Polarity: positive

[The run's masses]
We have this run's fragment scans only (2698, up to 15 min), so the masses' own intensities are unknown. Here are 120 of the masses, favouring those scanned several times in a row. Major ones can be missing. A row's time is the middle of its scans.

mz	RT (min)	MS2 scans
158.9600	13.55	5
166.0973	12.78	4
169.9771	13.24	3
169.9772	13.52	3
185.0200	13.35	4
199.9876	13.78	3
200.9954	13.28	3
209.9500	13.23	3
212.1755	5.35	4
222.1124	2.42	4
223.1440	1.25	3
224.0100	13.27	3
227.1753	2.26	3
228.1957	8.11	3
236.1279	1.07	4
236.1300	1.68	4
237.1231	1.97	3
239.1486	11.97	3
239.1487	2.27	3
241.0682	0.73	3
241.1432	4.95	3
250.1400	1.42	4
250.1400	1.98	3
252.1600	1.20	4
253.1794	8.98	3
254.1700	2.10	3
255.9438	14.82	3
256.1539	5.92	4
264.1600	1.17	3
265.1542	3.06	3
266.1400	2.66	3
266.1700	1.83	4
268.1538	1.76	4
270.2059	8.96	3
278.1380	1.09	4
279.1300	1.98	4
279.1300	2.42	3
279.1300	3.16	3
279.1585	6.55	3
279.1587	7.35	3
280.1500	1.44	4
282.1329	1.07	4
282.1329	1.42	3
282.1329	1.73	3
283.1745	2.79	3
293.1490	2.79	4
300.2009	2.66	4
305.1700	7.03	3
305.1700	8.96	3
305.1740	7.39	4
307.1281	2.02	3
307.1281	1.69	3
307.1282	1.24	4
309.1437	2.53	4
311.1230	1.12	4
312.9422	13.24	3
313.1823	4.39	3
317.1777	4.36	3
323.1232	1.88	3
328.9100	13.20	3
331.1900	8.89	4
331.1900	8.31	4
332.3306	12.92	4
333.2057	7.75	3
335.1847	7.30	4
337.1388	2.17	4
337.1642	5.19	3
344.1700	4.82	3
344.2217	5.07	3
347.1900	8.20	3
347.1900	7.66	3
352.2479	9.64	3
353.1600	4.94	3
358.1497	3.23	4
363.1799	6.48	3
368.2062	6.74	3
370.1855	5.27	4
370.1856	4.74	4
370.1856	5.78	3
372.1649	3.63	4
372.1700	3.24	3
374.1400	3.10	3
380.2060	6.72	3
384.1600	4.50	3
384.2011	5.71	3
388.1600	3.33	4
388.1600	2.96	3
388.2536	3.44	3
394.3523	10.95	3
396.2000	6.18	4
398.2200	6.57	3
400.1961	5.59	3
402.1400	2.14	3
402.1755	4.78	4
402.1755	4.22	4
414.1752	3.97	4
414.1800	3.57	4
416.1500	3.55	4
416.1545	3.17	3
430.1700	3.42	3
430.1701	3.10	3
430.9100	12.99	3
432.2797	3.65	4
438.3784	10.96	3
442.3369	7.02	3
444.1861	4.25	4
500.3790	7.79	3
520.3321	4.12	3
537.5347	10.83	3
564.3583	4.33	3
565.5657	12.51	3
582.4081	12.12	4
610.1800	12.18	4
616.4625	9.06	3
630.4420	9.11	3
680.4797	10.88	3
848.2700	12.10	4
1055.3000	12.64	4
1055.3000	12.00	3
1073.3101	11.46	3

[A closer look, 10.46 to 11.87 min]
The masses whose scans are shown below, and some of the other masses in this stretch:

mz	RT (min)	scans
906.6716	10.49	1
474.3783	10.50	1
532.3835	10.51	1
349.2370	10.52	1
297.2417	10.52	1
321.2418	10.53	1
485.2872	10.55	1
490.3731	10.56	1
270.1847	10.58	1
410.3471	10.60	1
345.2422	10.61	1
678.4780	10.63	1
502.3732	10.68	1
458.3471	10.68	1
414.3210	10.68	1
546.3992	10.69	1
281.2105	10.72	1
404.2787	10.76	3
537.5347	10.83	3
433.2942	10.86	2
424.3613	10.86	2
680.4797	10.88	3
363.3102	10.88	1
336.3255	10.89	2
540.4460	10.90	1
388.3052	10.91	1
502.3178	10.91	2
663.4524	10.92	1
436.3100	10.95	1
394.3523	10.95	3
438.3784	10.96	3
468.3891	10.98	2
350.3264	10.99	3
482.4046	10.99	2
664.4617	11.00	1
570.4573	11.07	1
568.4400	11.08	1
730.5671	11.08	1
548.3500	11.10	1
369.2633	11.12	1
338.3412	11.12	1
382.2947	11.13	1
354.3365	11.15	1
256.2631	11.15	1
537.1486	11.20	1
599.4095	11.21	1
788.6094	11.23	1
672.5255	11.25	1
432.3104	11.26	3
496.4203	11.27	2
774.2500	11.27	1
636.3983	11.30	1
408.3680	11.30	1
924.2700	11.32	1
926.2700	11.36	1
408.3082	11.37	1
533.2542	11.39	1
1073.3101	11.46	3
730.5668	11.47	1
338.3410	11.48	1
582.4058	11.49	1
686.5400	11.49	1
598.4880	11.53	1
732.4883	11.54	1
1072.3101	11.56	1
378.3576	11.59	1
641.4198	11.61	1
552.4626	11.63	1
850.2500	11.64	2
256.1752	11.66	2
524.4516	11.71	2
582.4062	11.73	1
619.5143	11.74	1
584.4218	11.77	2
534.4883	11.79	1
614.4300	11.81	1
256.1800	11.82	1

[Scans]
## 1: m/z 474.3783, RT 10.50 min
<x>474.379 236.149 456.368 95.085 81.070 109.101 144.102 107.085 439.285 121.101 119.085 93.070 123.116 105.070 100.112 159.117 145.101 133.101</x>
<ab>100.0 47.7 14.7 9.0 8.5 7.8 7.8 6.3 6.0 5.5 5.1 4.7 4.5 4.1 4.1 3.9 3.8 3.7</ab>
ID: LDGTS 16:0, C26H51NO6, [M+H]+; lyso-DGTS or lyso-DGTA betaine lipid by its class-specific fragments.
Peaks: 81.070 = C6H9+; 93.070 = C7H9+; 95.085 = C7H11+; 100.112 = C6H14N+; 105.070 = C8H9+; 107.085 = C8H11+; 109.101 = C8H13+; 119.085 = C9H11+; 123.116 = C9H15+; 144.102 = C7H14NO2+; 159.117 = C12H15+; 236.149 = C10H22NO5+; 456.368 = C26H50NO5+ (loss of H2O); 474.379 = C26H52NO6+ (precursor)

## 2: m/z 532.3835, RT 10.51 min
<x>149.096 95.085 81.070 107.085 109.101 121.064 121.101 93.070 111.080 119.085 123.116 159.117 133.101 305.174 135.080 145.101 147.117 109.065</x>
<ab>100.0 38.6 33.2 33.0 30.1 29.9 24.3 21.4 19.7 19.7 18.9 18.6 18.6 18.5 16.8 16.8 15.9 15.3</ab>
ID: Ion C28H54NO8+, likely [M+NH4]+ of C28H50O8; structure open. A better scan would help confirm this. Estimated probability 0.80.
Ranked candidates for C28H50O8 [M+NH4]+: CC(C)(C)CC(C)(C)c1ccc(OCCOCCOCCOCCOCCOCCOCCO)cc1, p=25%; not listed, p=75%
Peaks: 81.070 = C6H9+; 93.070 = C7H9+; 95.085 = C7H11+; 107.085 = C8H11+; 109.065 = C7H9O+; 109.101 = C8H13+; 111.080 = C7H11O+; 119.085 = C9H11+; 121.064 = C8H9O+; 123.116 = C9H15+; 135.080 = C9H11O+; 147.117 = C11H15+; 149.096 = C10H13O+; 159.117 = C12H15+

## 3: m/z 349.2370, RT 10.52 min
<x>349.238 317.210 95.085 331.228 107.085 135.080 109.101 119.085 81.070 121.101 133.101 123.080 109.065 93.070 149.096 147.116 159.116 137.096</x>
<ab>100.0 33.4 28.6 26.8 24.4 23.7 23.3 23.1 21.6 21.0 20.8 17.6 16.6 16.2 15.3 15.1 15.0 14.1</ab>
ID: Composition C21H33O4+; not identified further. Estimated probability 1.00.
Peaks: 81.070 = C6H9+; 93.070 = C7H9+; 95.085 = C7H11+; 107.085 = C8H11+; 109.065 = C7H9O+; 109.101 = C8H13+; 119.085 = C9H11+; 123.080 = C8H11O+; 135.080 = C9H11O+; 137.096 = C9H13O+; 147.116 = C11H15+; 149.096 = C10H13O+; 159.116 = C12H15+; 317.210 = C20H29O3+ (loss of CH4O); 349.238 = C21H33O4+ (precursor)

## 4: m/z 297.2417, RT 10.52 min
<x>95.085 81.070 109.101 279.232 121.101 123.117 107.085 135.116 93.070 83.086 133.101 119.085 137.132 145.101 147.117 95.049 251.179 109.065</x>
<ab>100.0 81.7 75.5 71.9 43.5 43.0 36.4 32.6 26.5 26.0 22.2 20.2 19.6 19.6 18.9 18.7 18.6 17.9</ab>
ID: Composition C18H33O3+; not identified further. Estimated probability 1.00.
Peaks: 81.070 = C6H9+; 83.086 = C6H11+; 93.070 = C7H9+; 95.049 = C6H7O+; 95.085 = C7H11+; 107.085 = C8H11+; 109.065 = C7H9O+; 109.101 = C8H13+; 119.085 = C9H11+; 123.117 = C9H15+; 135.116 = C10H15+; 137.132 = C10H17+; 147.117 = C11H15+; 279.232 = C18H31O2+ (loss of H2O)

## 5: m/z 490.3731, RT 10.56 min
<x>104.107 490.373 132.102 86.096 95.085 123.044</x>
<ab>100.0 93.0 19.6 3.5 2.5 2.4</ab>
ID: Composition C26H52NO7+; not identified further. Estimated probability 0.99.
Peaks: 104.107 = C5H14NO+; 132.102 = C6H14NO2+; 490.373 = C26H52NO7+ (precursor)

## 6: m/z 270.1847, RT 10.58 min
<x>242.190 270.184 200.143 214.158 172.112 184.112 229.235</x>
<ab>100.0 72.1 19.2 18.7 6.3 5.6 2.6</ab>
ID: Ion C18H24NO+, likely [M+H]+ of C18H23NO; structure open. Estimated probability 0.81.
Peaks: 172.112 = C12H14N+ (loss of C6H10O); 184.112 = C13H14N+ (loss of C5H10O); 200.143 = C14H18N+ (loss of C4H6O); 214.158 = C15H20N+ (loss of C3H4O); 242.190 = C17H24N+ (loss of CO); 270.184 = C18H24NO+ (precursor)

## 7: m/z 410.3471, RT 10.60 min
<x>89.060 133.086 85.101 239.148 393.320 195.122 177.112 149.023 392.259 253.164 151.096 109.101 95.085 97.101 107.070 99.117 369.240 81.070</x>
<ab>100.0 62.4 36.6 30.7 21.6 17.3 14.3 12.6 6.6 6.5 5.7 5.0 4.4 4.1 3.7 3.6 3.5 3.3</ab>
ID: Ion C21H48NO6+, likely [M+NH4]+ of C21H44O6; structure open. Estimated probability 0.95. Likely class: Organooxygen compounds.
Ranked candidates for C21H44O6 [M+NH4]+: 2-[2-[2-[2-(2-undecoxyethoxy)ethoxy]ethoxy]ethoxy]ethanol, CCCCCCCCCCCOCCOCCOCCOCCOCCO, p=22%; CCCCCCCCCC(C)OCCOCCOCCOCCOCCO, p=13%; not listed, p=65%
Peaks: 85.101 = C6H13+; 95.085 = C7H11+; 97.101 = C7H13+; 109.101 = C8H13+; 151.096 = C6H15O4+; 195.122 = C8H19O5+; 239.148 = C10H23O6+; 253.164 = C11H25O6+; 393.320 = C21H45O6+ (loss of NH3)

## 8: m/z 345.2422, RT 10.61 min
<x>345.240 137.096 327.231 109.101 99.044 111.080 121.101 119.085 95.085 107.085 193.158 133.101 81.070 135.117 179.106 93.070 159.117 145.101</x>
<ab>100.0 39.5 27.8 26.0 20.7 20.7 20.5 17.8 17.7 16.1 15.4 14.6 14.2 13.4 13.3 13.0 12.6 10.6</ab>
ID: Composition C22H33O3+; not identified further. Estimated probability 0.99.
Peaks: 81.070 = C6H9+; 93.070 = C7H9+; 95.085 = C7H11+; 99.044 = C5H7O2+; 107.085 = C8H11+; 109.101 = C8H13+; 111.080 = C7H11O+; 119.085 = C9H11+; 135.117 = C10H15+; 137.096 = C9H13O+; 159.117 = C12H15+; 179.106 = C11H15O2+; 193.158 = C13H21O+; 327.231 = C22H31O2+ (loss of H2O); 345.240 = C22H33O3+ (precursor)

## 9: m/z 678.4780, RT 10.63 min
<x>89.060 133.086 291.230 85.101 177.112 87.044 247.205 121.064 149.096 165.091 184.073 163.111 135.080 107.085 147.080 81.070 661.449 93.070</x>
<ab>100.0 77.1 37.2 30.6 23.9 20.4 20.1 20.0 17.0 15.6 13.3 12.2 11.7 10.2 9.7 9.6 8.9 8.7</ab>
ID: Tentatively CCCCCCCCCc1ccc(OCCOCCOCCOCCOCCOCCOCCOCCOCCOCCO)cc1 or a related isomer (C35H64O11, [M+NH4]+). Estimated probability 0.52.
Ranked candidates for C35H64O11 [M+NH4]+: CCCCCCCCCc1ccc(OCCOCCOCCOCCOCCOCCOCCOCCOCCOCCO)cc1, p=17%; CCCCCCC(C)(C)c1ccc(OCCOCCOCCOCCOCCOCCOCCOCCOCCOCCO)cc1, p=14%; CC(C)CC(C)CC(C)c1ccc(OCCOCCOCCOCCOCCOCCOCCOCCOCCOCCO)cc1, p=6%; not listed, p=63%
Peaks: 81.070 = C6H9+; 85.101 = C6H13+; 87.044 = C4H7O2+; 89.060 = C4H9O2+; 93.070 = C7H9+; 107.085 = C8H11+; 121.064 = C8H9O+; 135.080 = C9H11O+; 147.080 = C10H11O+; 149.096 = C10H13O+; 163.111 = C11H15O+; 165.091 = C10H13O2+; 177.112 = C8H17O4+; 247.205 = C17H27O+; 291.230 = C19H31O2+; 661.449 = C35H65O11+ (loss of NH3)

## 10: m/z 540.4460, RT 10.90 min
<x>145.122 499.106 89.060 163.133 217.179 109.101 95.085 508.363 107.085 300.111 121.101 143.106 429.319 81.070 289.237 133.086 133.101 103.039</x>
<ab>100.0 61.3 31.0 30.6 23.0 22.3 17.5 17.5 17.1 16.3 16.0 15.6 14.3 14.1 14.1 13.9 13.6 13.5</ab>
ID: Ion C28H62NO8+, likely [M+NH4]+ of C28H58O8; structure open. A better scan would help confirm this. Estimated probability 0.73.
Peaks: 81.070 = C6H9+; 95.085 = C7H11+; 103.039 = C4H7O3+; 107.085 = C8H11+; 109.101 = C8H13+; 143.106 = C8H15O2+; 145.122 = C8H17O2+; 163.133 = C8H19O3+; 217.179 = C12H25O3+; 289.237 = C16H33O4+

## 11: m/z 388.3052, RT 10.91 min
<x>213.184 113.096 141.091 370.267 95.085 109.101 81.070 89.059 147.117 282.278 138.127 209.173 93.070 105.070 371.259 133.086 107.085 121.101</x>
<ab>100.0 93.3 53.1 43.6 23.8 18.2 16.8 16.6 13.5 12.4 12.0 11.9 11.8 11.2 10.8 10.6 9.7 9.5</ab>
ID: Best ion formula, uncertain: C21H42NO5+. Estimated probability 0.65.
Peaks: 81.070 = C6H9+; 93.070 = C7H9+; 95.085 = C7H11+; 105.070 = C8H9+; 107.085 = C8H11+; 109.101 = C8H13+; 113.096 = C7H13O+; 141.091 = C8H13O2+; 147.117 = C11H15+; 213.184 = C13H25O2+; 282.278 = C18H36NO+

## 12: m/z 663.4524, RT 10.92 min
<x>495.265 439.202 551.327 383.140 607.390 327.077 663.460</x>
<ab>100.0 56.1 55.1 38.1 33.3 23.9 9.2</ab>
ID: [M+H]+ of Tris(2,4-di-tert-butylphenyl)phosphate (C42H63O4P); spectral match. CC(C)(C)c1ccc(OP(=O)(Oc2ccc(C(C)(C)C)cc2C(C)(C)C)Oc2ccc(C(C)(C)C)cc2C(C)(C)C)c(C(C)(C)C)c1. Compound class: Organic acids and derivatives / Organic phosphoric acids and derivatives.
Peaks: 383.140 = C22H24O4P+; 439.202 = C26H32O4P+; 495.265 = C30H40O4P+; 551.327 = C34H48O4P+; 607.390 = C38H56O4P+ (loss of C4H8)

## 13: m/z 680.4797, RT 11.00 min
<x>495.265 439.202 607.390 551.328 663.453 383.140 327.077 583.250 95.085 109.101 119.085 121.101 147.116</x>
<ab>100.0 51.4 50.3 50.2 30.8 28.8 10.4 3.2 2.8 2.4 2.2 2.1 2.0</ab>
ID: Comes out with scan 12, and together they fit one molecule, C42H63O4P, as [M+H]+ there and [M+NH4]+ here. [M+NH4]+ of C42H63O4P; best candidate, uncertain: Tris(2,4-di-tert-butylphenyl)phosphate, CC(C)(C)c1ccc(OP(=O)(Oc2ccc(C(C)(C)C)cc2C(C)(C)C)Oc2ccc(C(C)(C)C)cc2C(C)(C)C)c(C(C)(C)C)c1. Estimated probability 0.53. Likely class: Organic phosphoric acids and derivatives.
Ranked candidates for C42H63O4P [M+NH4]+: Tris(2,4-di-tert-butylphenyl)phosphate, CC(C)(C)c1ccc(OP(=O)(Oc2ccc(C(C)(C)C)cc2C(C)(C)C)Oc2ccc(C(C)(C)C)cc2C(C)(C)C)c(C(C)(C)C)c1, p=53%; not listed, p=47%
Peaks: 327.077 = C18H16O4P+; 383.140 = C22H24O4P+; 439.202 = C26H32O4P+; 495.265 = C30H40O4P+; 551.328 = C34H48O4P+; 607.390 = C38H56O4P+ (loss of C4H11N); 663.453 = C42H64O4P+ (loss of NH3)

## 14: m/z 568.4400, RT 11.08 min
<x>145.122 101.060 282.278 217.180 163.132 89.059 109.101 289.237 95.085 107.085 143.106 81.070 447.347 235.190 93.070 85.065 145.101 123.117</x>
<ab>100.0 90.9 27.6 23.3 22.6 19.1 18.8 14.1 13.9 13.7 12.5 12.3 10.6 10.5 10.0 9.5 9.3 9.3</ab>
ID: Low-mass fragments fit 163.132 C8H19O3+, 145.122 C8H17O2+, 143.106 C8H15O2+, 123.117 C9H15+, 109.101 C8H13+, 107.085 C8H11+, 101.060 C5H9O2+, 95.085 C7H11+, 93.070 C7H9+, 89.059 C4H9O2+, 85.065 C5H9O+, 81.070 C6H9+. Possible markers: 89.059 (polyethylene glycol unit). Ranked ion formulas (unconfirmed): C29H62NO9+, score 0.50. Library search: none.

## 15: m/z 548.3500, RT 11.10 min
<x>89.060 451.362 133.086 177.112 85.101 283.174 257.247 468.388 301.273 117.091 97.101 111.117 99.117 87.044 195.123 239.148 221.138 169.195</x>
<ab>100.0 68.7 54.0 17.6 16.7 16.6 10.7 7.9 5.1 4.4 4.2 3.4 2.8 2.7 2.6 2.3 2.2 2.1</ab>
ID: Low-mass fragments fit 89.060 C4H9O2+, 85.101 C6H13+. Possible markers: 89.060 (polyethylene glycol unit). No confident formula. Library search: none.

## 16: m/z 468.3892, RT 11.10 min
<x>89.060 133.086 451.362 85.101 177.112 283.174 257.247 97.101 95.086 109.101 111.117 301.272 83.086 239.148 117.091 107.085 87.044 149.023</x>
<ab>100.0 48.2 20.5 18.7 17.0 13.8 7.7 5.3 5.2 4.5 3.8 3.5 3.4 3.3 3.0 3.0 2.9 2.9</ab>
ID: Ion C24H54NO7+, likely [M+NH4]+ of C24H50O7; structure open. Estimated probability 0.80. Likely class: Organooxygen compounds.
Ranked candidates for C24H50O7 [M+NH4]+: Hexaethylene glycol monododecyl ether, CCCCCCCCCCCCOCCOCCOCCOCCOCCOCCO, p=38%; CCCCCCCCCCC(C)OCCOCCOCCOCCOCCOCCO (in silico), p=5%; not listed, p=57%
Peaks: 85.101 = C6H13+; 95.086 = C7H11+; 97.101 = C7H13+; 109.101 = C8H13+; 257.247 = C16H33O2+; 283.174 = C12H27O7+; 451.362 = C24H51O7+ (loss of NH3)

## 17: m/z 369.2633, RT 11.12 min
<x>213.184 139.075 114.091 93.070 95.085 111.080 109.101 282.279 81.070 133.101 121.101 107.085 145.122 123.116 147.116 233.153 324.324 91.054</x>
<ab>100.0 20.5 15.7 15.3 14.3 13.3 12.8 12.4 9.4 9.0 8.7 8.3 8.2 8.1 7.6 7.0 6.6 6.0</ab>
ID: Ion C21H37O5+, likely [M+H]+ of C21H36O5; structure open. Estimated probability 0.85.
Ranked candidates for C21H36O5 [M+H]+: Beta-Cortol, CC12CCC(O)CC1CCC1C2C(O)CC2(C)C1CCC2(O)C(O)CO, p=15%; not listed, p=85%
Peaks: 81.070 = C6H9+; 91.054 = C7H7+; 93.070 = C7H9+; 95.085 = C7H11+; 107.085 = C8H11+; 109.101 = C8H13+; 111.080 = C7H11O+; 123.116 = C9H15+; 139.075 = C8H11O2+; 145.122 = C8H17O2+; 147.116 = C11H15+; 213.184 = C13H25O2+

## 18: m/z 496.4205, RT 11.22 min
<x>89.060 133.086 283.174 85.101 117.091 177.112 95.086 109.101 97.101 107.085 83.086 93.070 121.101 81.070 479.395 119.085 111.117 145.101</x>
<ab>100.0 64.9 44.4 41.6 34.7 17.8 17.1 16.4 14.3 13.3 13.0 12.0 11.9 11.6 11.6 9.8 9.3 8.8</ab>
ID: Tentatively 3,6,9,12,15,18-Hexaoxadotriacontan-1-ol, CCCCCCCCCCCCCCOCCOCCOCCOCCOCCOCCO or a related isomer (C26H54O7, [M+NH4]+). Estimated probability 0.55. Likely class: Organooxygen compounds.
Peaks: 81.070 = C6H9+; 83.086 = C6H11+; 85.101 = C6H13+; 93.070 = C7H9+; 95.086 = C7H11+; 97.101 = C7H13+; 107.085 = C8H11+; 109.101 = C8H13+; 111.117 = C8H15+; 117.091 = C6H13O2+; 119.085 = C9H11+; 283.174 = C12H27O7+

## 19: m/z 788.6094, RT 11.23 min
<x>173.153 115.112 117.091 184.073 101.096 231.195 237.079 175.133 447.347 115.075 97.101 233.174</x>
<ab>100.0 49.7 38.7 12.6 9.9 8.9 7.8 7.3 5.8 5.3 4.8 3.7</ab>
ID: Ion C40H86NO13+, likely [M+NH4]+ of C40H82O13; structure open. Estimated probability 0.88. Likely class: Organooxygen compounds.
Ranked candidates for C40H82O13 [M+NH4]+: CCCCOCC(C)OCC(C)OCC(C)OCC(C)OCC(C)OCC(C)OCC(C)OCC(C)OCC(C)OCC(C)OCC(C)OCC(C)O, p=49%; CCCCOC(C)COC(C)COC(C)COC(C)COC(C)COC(C)COC(C)COC(C)COC(C)COC(C)COC(C)COC(C)CO, p=15%; not listed, p=36%
Peaks: 97.101 = C7H13+; 101.096 = C6H13O+; 115.075 = C6H11O2+; 115.112 = C7H15O+; 117.091 = C6H13O2+; 173.153 = C10H21O2+; 175.133 = C9H19O3+; 231.195 = C13H27O3+

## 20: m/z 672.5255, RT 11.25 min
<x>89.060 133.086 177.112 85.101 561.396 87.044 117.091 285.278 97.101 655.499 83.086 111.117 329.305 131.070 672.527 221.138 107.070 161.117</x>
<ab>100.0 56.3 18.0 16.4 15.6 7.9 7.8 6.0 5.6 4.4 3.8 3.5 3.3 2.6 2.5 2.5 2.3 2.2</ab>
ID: Ion C34H74NO11+, likely [M+NH4]+ of C34H70O11; structure open. Estimated probability 0.89. Likely class: Organooxygen compounds.
Ranked candidates for C34H70O11 [M+NH4]+: CCCCCCCCCCCCCCOCCOCCOCCOCCOCCOCCOCCOCCOCCOCCO, p=28%; CCCCCCCCCCCCC(C)OCCOCCOCCOCCOCCOCCOCCOCCOCCOCCO (in silico), p=5%; not listed, p=67%
Peaks: 85.101 = C6H13+; 87.044 = C4H7O2+; 89.060 = C4H9O2+; 97.101 = C7H13+; 117.091 = C6H13O2+; 177.112 = C8H17O4+; 285.278 = C18H37O2+; 655.499 = C34H71O11+ (loss of NH3); 672.527 = C34H74NO11+ (precursor)

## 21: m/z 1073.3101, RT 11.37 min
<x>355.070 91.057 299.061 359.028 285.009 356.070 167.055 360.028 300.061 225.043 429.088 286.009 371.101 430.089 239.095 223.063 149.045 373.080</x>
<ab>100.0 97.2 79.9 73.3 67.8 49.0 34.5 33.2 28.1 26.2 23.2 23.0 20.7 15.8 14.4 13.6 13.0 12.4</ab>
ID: Reads as siloxane background ion. Estimated probability 0.95.

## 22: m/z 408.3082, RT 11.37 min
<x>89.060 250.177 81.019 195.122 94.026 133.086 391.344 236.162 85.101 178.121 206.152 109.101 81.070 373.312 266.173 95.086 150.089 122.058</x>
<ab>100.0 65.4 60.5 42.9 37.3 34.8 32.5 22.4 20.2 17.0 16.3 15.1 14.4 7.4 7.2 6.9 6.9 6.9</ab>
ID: Best ion formula, uncertain: C22H43NNaO4+. Estimated probability 0.67.
Peaks: 81.070 = C6H9+; 85.101 = C6H13+; 94.026 = C3H5NNaO+; 95.086 = C7H11+; 109.101 = C8H13+; 122.058 = C5H9NNaO+; 150.089 = C7H13NNaO+; 178.121 = C9H17NNaO+; 206.152 = C11H21NNaO+; 236.162 = C12H23NNaO2+; 250.177 = C13H25NNaO2+; 266.173 = C13H25NNaO3+

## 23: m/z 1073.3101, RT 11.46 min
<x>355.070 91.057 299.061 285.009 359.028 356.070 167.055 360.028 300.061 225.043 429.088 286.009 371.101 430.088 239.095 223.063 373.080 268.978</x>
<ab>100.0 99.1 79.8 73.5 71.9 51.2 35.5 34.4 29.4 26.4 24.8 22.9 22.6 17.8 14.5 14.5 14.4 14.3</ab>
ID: Reads as siloxane background ion. Estimated probability 0.95.

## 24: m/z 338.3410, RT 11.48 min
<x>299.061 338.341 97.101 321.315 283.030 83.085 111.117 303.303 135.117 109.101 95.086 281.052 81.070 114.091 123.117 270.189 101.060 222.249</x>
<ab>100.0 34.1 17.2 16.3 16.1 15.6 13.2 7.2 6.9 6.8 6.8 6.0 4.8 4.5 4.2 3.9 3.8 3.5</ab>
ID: Composition C22H44NO+; not identified further.

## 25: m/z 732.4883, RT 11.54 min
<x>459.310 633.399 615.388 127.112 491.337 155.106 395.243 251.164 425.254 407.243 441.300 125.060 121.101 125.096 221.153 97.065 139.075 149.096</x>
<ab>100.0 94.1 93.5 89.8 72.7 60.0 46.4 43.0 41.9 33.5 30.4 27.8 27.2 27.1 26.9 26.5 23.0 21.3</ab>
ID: Ion C38H70NO12+, likely [M+NH4]+ of C38H66O12; structure open. Estimated probability 0.99.
Peaks: 97.065 = C6H9O+; 125.060 = C7H9O2+; 125.096 = C8H13O+; 127.112 = C8H15O+; 139.075 = C8H11O2+; 149.096 = C10H13O+; 155.106 = C9H15O2+; 221.153 = C14H21O2+; 251.164 = C15H23O3+; 395.243 = C22H35O6+; 425.254 = C23H37O7+; 615.388 = C36H55O8+; 633.399 = C36H57O9+

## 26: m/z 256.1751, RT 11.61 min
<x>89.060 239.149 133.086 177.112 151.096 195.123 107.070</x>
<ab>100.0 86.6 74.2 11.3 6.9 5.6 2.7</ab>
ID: Likely pentaethylene glycol, OCCOCCOCCOCCOCCO or a close isomer (C10H22O6, [M+NH4]+). Estimated probability 0.75. Likely class: Organooxygen compounds.
Ranked candidates for C10H22O6 [M+NH4]+: pentaethylene glycol, OCCOCCOCCOCCOCCO, p=46%; not listed, p=54%
Peaks: 89.060 = C4H9O2+; 151.096 = C6H15O4+; 177.112 = C8H17O4+; 195.123 = C8H19O5+ (loss of C2H7NO); 239.149 = C10H23O6+ (loss of NH3)

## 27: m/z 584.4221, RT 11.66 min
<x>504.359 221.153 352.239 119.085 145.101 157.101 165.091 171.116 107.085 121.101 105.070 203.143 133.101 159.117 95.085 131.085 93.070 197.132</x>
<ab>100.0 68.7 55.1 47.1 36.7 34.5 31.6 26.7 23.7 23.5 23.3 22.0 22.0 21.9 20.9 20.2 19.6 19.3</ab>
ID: Low-mass fragments fit 171.116 C13H15+, 159.117 C12H15+, 157.101 C12H13+, 131.085 C10H11+, 119.085 C9H11+, 107.085 C8H11+, 105.070 C8H9+, 95.085 C7H11+, 93.070 C7H9+. Ranked ion formulas (unconfirmed): C36H59NO3P+, score 0.14. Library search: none.

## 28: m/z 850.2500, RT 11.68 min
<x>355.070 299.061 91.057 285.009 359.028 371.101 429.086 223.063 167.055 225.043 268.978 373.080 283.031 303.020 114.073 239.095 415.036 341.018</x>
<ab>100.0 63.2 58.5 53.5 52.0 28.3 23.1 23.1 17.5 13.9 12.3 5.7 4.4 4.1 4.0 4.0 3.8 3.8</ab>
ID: Reads as siloxane background ion. Estimated probability 0.95.

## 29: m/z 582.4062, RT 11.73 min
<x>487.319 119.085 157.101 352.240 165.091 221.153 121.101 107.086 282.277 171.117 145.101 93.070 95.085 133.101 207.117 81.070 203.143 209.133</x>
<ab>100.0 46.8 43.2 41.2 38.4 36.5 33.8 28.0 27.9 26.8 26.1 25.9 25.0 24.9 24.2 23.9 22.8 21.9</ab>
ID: Low-mass fragments fit 171.117 C13H15+, 157.101 C12H13+, 119.085 C9H11+, 107.086 C8H11+, 95.085 C7H11+, 93.070 C7H9+, 81.070 C6H9+. Ranked ion formulas (unconfirmed): C36H57NO3P+, score 0.10. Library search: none.

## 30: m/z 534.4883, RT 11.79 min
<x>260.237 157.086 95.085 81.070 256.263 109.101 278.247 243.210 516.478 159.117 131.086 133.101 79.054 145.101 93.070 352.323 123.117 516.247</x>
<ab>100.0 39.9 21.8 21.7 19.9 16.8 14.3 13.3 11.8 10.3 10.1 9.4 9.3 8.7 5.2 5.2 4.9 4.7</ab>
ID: A weak lead: Cer 34:3;O2, C34H63NO3, [M+H]+. Estimated probability 0.62.
Peaks: 79.054 = C6H7+; 81.070 = C6H9+; 93.070 = C7H9+; 95.085 = C7H11+; 109.101 = C8H13+; 123.117 = C9H15+; 131.086 = C10H11+; 157.086 = C8H13O3+; 159.117 = C12H15+; 243.210 = C18H27+; 256.263 = C16H34NO+; 260.237 = C18H30N+; 278.247 = C18H32NO+; 516.478 = C34H62NO2+ (loss of H2O)

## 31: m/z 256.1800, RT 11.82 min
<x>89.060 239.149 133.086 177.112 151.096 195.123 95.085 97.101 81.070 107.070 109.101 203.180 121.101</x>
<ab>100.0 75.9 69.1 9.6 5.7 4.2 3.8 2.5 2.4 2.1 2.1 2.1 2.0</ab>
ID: No confident formula. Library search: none.

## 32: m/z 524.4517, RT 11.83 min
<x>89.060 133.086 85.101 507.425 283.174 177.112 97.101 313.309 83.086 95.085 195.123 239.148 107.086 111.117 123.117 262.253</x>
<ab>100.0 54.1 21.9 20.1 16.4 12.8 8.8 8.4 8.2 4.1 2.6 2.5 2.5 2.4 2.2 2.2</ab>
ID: Tentatively CCCCCCCCCCCCCCCCOCCOCCOCCOCCOCCOCCO or a related isomer (C28H58O7, [M+NH4]+). Estimated probability 0.56. Likely class: Organooxygen compounds.
Peaks: 83.086 = C6H11+; 85.101 = C6H13+; 95.085 = C7H11+; 97.101 = C7H13+; 283.174 = C12H27O7+; 507.425 = C28H59O7+ (loss of NH3)

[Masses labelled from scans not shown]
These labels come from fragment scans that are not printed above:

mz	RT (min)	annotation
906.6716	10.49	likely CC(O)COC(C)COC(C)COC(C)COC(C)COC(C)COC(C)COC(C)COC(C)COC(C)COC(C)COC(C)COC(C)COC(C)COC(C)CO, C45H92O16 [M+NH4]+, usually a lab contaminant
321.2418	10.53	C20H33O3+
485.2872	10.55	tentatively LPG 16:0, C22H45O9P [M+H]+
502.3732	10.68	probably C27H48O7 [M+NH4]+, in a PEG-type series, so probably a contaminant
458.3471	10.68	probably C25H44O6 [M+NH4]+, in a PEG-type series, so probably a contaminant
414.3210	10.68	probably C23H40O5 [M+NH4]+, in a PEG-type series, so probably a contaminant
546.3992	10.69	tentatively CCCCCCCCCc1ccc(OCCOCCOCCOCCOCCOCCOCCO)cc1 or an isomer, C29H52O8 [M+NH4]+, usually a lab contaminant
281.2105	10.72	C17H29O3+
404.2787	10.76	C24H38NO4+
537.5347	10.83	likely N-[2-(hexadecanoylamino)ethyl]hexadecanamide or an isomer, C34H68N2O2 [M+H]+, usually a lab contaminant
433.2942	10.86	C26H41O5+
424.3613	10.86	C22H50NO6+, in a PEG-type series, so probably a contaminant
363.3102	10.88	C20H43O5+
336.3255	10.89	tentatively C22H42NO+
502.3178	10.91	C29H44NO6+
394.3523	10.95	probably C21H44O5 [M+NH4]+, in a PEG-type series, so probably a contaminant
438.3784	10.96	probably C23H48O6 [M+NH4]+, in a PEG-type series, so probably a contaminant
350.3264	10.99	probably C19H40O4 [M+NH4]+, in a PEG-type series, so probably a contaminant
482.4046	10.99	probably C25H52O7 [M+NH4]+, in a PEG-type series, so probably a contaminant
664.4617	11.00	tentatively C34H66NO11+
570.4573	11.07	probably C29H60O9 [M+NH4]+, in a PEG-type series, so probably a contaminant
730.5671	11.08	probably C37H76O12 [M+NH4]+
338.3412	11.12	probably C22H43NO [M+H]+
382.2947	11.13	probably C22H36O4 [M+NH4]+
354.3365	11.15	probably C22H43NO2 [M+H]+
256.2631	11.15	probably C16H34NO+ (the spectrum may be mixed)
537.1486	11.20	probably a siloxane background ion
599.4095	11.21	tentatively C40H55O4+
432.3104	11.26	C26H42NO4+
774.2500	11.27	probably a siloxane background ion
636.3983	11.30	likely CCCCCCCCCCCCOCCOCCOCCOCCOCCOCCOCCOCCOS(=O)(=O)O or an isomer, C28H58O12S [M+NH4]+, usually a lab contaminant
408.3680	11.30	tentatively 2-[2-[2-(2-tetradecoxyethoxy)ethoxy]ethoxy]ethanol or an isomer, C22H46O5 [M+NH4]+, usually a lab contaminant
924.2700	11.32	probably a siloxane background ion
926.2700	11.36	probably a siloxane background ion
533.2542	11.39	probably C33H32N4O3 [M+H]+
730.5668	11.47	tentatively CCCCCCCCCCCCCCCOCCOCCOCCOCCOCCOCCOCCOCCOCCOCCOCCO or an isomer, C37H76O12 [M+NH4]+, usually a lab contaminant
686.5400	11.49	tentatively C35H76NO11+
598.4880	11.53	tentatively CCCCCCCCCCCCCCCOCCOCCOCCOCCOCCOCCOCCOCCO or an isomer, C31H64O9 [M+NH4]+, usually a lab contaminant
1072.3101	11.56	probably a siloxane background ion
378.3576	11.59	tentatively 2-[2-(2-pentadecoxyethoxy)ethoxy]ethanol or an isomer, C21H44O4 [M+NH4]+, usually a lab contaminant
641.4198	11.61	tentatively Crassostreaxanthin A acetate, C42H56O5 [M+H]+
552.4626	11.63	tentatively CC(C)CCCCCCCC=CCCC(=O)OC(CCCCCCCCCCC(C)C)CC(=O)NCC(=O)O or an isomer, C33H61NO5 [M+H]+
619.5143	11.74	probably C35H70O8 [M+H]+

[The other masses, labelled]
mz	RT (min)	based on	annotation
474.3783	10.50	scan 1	LDGTS 16:0, C26H51NO6 [M+H]+
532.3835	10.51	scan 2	probably C28H50O8 [M+NH4]+
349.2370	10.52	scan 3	C21H33O4+
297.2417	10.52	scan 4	C18H33O3+
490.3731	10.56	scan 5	C26H52NO7+
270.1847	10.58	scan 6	probably C18H23NO [M+H]+
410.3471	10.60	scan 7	probably C21H44O6 [M+NH4]+, in a PEG-type series, so probably a contaminant
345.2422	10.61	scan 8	C22H33O3+
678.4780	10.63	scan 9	tentatively CCCCCCCCCc1ccc(OCCOCCOCCOCCOCCOCCOCCOCCOCCOCCO)cc1 or an isomer, C35H64O11 [M+NH4]+, usually a lab contaminant
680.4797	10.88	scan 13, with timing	probably [M+NH4]+ of the molecule that gives 663.4524 (putatively Tris(2,4-di-tert-butylphenyl)phosphate), usually a lab contaminant
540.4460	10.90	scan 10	probably C28H58O8 [M+NH4]+, in a PEG-type series, so probably a contaminant
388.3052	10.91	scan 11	tentatively C21H42NO5+
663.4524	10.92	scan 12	putatively Tris(2,4-di-tert-butylphenyl)phosphate, C42H63O4P [M+H]+, usually a lab contaminant
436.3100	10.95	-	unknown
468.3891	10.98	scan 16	probably C24H50O7 [M+NH4]+, in a PEG-type series, so probably a contaminant
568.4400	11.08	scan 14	unknown
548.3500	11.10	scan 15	unknown
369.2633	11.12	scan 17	probably C21H36O5 [M+H]+
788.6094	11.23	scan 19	probably C40H82O13 [M+NH4]+
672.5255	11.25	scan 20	probably C34H70O11 [M+NH4]+
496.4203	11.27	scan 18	tentatively 3,6,9,12,15,18-Hexaoxadotriacontan-1-ol or an isomer, C26H54O7 [M+NH4]+, usually a lab contaminant
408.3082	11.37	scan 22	tentatively C22H43NNaO4+
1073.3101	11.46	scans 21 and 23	probably a siloxane background ion
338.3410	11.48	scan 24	probably C22H44NO+
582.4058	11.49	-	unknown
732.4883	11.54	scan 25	probably C38H66O12 [M+NH4]+
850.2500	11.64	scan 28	probably a siloxane background ion
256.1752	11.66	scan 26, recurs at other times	likely pentaethylene glycol or an isomer, C10H22O6 [M+NH4]+, usually a lab contaminant (perhaps background, or a peak's tail)
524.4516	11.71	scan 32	tentatively CCCCCCCCCCCCCCCCOCCOCCOCCOCCOCCOCCO or an isomer, C28H58O7 [M+NH4]+, usually a lab contaminant
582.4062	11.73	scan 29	unknown
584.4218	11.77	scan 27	unknown
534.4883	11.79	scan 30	tentatively Cer 34:3;O2, C34H63NO3 [M+H]+
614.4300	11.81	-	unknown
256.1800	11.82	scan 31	unknown

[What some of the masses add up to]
- At 10.92 min, 2 masses probably come from one molecule, putatively Tris(2,4-di-tert-butylphenyl)phosphate (C42H63O4P), usually a lab contaminant: 663.4524 [M+H]+ and 680.4797 [M+NH4]+.